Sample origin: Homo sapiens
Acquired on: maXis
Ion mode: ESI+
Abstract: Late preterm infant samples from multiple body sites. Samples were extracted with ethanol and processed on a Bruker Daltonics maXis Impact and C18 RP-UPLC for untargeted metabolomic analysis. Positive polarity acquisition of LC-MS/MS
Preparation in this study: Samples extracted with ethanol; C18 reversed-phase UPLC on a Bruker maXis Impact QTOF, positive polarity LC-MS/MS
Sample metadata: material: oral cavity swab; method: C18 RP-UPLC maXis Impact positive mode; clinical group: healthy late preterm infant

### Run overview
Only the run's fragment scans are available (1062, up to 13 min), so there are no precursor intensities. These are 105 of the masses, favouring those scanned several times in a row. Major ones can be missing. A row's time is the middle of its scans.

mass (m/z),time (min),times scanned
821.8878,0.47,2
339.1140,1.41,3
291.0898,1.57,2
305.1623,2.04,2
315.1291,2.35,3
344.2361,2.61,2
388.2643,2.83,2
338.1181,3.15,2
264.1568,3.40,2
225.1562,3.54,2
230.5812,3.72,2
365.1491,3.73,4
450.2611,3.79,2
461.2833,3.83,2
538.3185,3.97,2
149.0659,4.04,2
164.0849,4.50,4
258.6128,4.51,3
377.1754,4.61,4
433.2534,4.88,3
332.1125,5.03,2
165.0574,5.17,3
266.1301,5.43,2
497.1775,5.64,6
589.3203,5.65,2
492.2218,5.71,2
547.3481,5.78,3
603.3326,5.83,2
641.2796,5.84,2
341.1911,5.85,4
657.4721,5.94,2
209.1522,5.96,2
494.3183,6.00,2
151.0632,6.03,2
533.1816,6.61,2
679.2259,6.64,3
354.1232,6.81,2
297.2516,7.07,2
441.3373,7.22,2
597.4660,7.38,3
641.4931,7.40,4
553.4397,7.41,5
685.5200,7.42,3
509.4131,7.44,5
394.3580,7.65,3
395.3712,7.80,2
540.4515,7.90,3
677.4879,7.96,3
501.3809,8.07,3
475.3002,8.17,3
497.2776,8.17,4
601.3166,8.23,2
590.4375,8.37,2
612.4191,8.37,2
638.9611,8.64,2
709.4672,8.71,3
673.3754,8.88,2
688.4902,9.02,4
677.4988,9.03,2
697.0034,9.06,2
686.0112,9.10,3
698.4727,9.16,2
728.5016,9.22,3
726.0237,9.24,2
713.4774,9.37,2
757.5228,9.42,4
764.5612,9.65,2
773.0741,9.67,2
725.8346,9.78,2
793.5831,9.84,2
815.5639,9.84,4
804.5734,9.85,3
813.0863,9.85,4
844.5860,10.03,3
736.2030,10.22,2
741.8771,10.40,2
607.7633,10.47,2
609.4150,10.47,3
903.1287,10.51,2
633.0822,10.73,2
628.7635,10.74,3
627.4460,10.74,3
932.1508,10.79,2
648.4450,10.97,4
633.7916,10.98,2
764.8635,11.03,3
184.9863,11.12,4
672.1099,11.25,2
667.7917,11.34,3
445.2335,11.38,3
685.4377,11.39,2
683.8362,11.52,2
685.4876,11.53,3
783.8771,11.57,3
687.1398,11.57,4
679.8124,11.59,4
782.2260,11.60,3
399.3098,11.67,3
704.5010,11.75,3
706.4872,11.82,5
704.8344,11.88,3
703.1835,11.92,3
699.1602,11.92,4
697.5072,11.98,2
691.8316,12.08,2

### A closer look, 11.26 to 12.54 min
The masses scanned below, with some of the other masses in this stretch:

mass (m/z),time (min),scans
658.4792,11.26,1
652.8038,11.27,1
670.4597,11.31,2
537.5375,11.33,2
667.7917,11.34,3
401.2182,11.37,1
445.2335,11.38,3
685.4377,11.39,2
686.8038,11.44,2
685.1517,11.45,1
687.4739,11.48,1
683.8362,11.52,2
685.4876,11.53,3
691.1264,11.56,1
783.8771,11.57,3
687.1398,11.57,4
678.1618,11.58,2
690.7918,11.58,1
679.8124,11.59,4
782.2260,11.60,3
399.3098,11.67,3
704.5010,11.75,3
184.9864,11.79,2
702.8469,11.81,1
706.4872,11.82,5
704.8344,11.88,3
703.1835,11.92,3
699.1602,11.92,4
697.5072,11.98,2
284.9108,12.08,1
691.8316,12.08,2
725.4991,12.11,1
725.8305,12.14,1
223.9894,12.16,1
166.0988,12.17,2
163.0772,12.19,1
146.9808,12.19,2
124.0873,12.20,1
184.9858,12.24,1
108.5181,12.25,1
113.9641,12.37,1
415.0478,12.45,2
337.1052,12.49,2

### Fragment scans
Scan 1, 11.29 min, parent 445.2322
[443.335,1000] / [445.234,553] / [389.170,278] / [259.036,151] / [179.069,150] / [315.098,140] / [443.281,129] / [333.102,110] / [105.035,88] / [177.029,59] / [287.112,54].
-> Tentative composition C20H39NaO7P+.

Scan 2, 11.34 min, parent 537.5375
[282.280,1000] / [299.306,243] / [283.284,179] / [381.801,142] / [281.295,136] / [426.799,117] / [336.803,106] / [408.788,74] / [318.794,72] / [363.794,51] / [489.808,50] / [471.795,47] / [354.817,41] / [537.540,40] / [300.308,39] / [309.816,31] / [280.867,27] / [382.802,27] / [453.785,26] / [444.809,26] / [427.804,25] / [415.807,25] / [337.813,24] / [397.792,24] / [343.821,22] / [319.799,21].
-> Tentatively N-[2-(hexadecanoylamino)ethyl]hexadecanamide, CCCCCCCCCCCCCCCC(=O)NCCNC(=O)CCCCCCCCCCCCCCC or a related isomer (C34H68N2O2, [M+H]+). Likely class: Fatty Acyls.
Peak formulas, by exact mass: 537.540 precursor; 299.306 C18H39N2O+; 282.280 C18H36NO+; 281.295 C18H37N2+

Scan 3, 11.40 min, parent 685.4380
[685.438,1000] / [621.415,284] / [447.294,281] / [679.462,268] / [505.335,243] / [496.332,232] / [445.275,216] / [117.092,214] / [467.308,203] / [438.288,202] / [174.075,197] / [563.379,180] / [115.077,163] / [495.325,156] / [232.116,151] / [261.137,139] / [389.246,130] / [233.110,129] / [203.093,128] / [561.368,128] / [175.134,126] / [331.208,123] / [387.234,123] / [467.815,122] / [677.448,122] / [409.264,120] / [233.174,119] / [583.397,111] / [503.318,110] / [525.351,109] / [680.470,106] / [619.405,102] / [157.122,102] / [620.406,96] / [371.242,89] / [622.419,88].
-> Tentative composition C42H63NaO4P+. Another ion of the same compound would help confirm this.

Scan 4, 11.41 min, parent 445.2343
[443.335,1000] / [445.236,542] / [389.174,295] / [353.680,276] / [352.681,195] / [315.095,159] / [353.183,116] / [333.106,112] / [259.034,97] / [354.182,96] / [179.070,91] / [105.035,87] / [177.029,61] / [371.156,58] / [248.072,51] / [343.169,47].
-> Tentative composition C20H39NaO7P+. Much of the strong signal is not assigned to this ion.

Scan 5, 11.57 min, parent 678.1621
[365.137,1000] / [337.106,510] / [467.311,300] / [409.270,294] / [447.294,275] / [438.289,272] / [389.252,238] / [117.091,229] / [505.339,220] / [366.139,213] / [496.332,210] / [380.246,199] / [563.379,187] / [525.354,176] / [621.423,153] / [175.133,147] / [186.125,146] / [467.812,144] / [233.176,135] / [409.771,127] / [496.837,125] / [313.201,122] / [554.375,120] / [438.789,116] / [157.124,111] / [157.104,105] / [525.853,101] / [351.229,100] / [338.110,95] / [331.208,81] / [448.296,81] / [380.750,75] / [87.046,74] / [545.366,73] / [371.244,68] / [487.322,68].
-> By mass alone: 157.124 C9H17O2+, 87.046 C4H7O2+.

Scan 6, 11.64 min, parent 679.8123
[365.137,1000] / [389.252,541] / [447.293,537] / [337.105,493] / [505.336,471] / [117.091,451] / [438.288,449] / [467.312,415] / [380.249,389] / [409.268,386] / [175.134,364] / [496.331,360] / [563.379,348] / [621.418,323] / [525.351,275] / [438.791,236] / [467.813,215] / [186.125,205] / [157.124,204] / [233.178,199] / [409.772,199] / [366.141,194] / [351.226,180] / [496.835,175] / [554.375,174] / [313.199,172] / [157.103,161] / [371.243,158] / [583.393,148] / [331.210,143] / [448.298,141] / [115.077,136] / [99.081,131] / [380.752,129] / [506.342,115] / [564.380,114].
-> By mass alone: 157.124 C9H17O2+.

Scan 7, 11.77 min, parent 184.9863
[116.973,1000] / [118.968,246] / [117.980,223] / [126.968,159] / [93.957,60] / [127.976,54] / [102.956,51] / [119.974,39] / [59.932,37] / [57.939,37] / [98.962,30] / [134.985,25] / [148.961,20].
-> Likely inorganic or metal-containing ion.

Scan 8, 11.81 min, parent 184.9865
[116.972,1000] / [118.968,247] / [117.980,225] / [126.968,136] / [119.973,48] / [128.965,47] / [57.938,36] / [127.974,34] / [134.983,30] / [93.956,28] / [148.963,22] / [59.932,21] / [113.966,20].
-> Likely inorganic or metal-containing ion.

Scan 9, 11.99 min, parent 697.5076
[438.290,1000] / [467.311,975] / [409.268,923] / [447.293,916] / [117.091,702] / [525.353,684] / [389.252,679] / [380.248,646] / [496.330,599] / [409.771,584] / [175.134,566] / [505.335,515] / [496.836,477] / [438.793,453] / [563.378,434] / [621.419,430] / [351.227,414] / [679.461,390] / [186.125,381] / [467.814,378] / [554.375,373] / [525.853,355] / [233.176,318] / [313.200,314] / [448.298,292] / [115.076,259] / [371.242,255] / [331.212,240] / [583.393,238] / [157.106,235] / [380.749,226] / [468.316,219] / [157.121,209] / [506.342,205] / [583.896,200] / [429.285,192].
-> Unassigned.

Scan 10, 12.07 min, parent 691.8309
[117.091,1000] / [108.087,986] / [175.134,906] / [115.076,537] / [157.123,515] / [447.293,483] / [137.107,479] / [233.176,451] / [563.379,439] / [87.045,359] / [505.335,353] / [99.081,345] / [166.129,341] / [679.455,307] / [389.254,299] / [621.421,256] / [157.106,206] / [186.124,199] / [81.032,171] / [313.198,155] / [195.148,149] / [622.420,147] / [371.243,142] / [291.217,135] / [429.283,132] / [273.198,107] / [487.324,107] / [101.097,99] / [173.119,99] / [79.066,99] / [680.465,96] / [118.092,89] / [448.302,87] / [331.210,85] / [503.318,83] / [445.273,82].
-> By mass alone: 87.045 C4H7O2+.

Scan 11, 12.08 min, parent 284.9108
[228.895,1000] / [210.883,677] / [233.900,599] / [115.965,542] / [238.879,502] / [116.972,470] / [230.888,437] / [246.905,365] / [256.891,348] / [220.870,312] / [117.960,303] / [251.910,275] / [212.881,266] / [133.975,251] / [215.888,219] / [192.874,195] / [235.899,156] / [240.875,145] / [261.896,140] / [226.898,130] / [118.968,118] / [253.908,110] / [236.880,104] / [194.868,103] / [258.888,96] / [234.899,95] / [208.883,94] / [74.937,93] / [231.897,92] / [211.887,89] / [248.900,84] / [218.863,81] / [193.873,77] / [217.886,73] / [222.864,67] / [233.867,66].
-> Likely inorganic or metal-containing ion.

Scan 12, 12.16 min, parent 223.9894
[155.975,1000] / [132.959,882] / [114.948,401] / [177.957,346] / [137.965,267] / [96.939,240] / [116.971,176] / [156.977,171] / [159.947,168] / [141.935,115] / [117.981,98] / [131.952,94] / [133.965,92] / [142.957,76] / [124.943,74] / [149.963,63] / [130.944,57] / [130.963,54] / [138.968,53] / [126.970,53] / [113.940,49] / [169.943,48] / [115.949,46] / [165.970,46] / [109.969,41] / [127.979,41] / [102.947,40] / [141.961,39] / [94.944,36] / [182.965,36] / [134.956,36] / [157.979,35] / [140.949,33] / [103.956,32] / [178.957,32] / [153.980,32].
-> Likely inorganic or metal-containing ion.

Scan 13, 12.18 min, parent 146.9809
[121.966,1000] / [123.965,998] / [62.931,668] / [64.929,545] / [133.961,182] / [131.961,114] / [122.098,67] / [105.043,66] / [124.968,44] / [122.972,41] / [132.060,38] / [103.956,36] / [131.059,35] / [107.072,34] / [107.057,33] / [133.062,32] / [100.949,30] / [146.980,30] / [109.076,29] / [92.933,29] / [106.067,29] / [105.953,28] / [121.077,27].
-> Likely inorganic or metal-containing ion.

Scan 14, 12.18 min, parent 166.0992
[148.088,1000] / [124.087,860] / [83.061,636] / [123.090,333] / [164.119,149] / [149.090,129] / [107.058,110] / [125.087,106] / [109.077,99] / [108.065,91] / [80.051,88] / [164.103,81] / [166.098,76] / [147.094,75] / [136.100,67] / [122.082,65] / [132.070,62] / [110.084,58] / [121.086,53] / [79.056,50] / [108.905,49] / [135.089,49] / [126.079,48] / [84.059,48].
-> Tentative composition C8H12N3O+.
Peak formulas, by exact mass: 166.098 precursor; 148.088 C8H10N3+ loss of H2O; 124.087 C6H10N3+ loss of C2H2O; 123.090 C7H11N2+ loss of HNCO; 109.077 C6H9N2+ loss of C2H3NO; 83.061 C4H7N2+ loss of C4H5NO; 80.051 C5H6N+ loss of C3H6N2O; 79.056 C6H7+ loss of C2H5N3O

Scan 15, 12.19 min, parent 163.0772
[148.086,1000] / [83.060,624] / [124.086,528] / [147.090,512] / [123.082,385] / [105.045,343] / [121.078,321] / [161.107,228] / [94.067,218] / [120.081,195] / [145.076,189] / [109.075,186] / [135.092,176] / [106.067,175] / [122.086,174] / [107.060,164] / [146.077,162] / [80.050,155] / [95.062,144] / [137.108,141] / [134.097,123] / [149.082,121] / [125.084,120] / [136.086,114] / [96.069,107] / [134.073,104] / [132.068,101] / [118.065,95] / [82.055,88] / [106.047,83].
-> By mass alone: 95.062 C5H7N2+, 94.067 C6H8N+.

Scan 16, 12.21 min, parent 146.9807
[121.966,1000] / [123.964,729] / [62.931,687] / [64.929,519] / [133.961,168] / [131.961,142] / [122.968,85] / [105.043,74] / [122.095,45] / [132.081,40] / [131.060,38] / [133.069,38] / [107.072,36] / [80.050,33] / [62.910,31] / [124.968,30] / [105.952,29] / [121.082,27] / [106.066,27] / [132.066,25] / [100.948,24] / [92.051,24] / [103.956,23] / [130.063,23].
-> Likely inorganic or metal-containing ion.

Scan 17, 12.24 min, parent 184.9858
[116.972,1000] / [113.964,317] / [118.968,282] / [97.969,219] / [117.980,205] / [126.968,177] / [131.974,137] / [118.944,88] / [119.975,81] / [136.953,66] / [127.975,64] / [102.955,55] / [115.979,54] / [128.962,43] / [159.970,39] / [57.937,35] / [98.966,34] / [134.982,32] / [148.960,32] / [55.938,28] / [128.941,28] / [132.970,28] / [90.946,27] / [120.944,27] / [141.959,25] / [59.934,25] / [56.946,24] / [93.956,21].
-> Likely inorganic or metal-containing ion.

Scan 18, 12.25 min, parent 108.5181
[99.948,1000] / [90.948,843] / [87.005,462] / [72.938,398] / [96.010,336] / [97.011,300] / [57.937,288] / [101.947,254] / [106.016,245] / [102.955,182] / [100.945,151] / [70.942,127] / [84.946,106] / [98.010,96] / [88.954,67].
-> Likely inorganic or metal-containing ion.

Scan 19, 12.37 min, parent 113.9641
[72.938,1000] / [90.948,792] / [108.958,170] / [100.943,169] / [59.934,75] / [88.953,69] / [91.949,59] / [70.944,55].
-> Likely inorganic or metal-containing ion.

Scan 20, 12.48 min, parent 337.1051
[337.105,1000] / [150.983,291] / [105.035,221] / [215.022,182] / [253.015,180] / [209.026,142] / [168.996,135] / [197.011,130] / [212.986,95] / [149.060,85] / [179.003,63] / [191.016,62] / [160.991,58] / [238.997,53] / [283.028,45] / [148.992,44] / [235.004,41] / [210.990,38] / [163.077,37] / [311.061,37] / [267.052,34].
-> Tentative composition C18H18NaO5+. A better scan would help confirm this.

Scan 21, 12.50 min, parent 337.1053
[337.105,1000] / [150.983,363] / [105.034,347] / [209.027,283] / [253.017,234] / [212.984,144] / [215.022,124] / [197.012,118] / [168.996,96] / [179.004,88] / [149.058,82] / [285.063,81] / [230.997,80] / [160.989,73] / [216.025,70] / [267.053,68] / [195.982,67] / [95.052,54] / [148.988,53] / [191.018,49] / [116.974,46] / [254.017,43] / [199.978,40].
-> Tentative composition C18H18NaO5+. A better scan would help confirm this.

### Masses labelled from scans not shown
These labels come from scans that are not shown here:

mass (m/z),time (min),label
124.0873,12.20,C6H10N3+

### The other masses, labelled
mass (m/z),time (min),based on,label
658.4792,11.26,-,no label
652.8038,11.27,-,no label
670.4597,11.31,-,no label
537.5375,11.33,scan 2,"tentatively N-[2-(hexadecanoylamino)ethyl]hexadecanamide or an isomer, C34H68N2O2 [M+H]+, usually a lab contaminant"
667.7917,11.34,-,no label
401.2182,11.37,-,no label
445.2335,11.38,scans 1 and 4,tentatively C20H39NaO7P+
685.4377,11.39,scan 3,tentatively C42H63NaO4P+
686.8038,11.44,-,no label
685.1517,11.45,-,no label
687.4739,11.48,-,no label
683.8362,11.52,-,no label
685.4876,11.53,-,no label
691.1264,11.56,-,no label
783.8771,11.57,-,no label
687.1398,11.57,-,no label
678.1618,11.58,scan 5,no label
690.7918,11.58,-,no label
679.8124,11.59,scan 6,no label
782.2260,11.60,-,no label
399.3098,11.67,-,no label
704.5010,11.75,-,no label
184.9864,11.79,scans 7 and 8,probably an inorganic or metal-containing ion
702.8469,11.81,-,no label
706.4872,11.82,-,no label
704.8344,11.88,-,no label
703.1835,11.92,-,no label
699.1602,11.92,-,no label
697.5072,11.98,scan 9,no label
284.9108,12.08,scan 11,probably an inorganic or metal-containing ion
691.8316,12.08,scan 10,no label
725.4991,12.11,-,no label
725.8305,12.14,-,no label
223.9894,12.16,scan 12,probably an inorganic or metal-containing ion
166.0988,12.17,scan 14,tentatively C8H12N3O+
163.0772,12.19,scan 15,no label
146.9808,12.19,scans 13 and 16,probably an inorganic or metal-containing ion
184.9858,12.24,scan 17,probably an inorganic or metal-containing ion
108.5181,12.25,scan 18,probably an inorganic or metal-containing ion
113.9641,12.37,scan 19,probably an inorganic or metal-containing ion
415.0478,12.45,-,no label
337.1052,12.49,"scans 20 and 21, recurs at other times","tentatively C18H18NaO5+ (perhaps background, or a peak's tail)"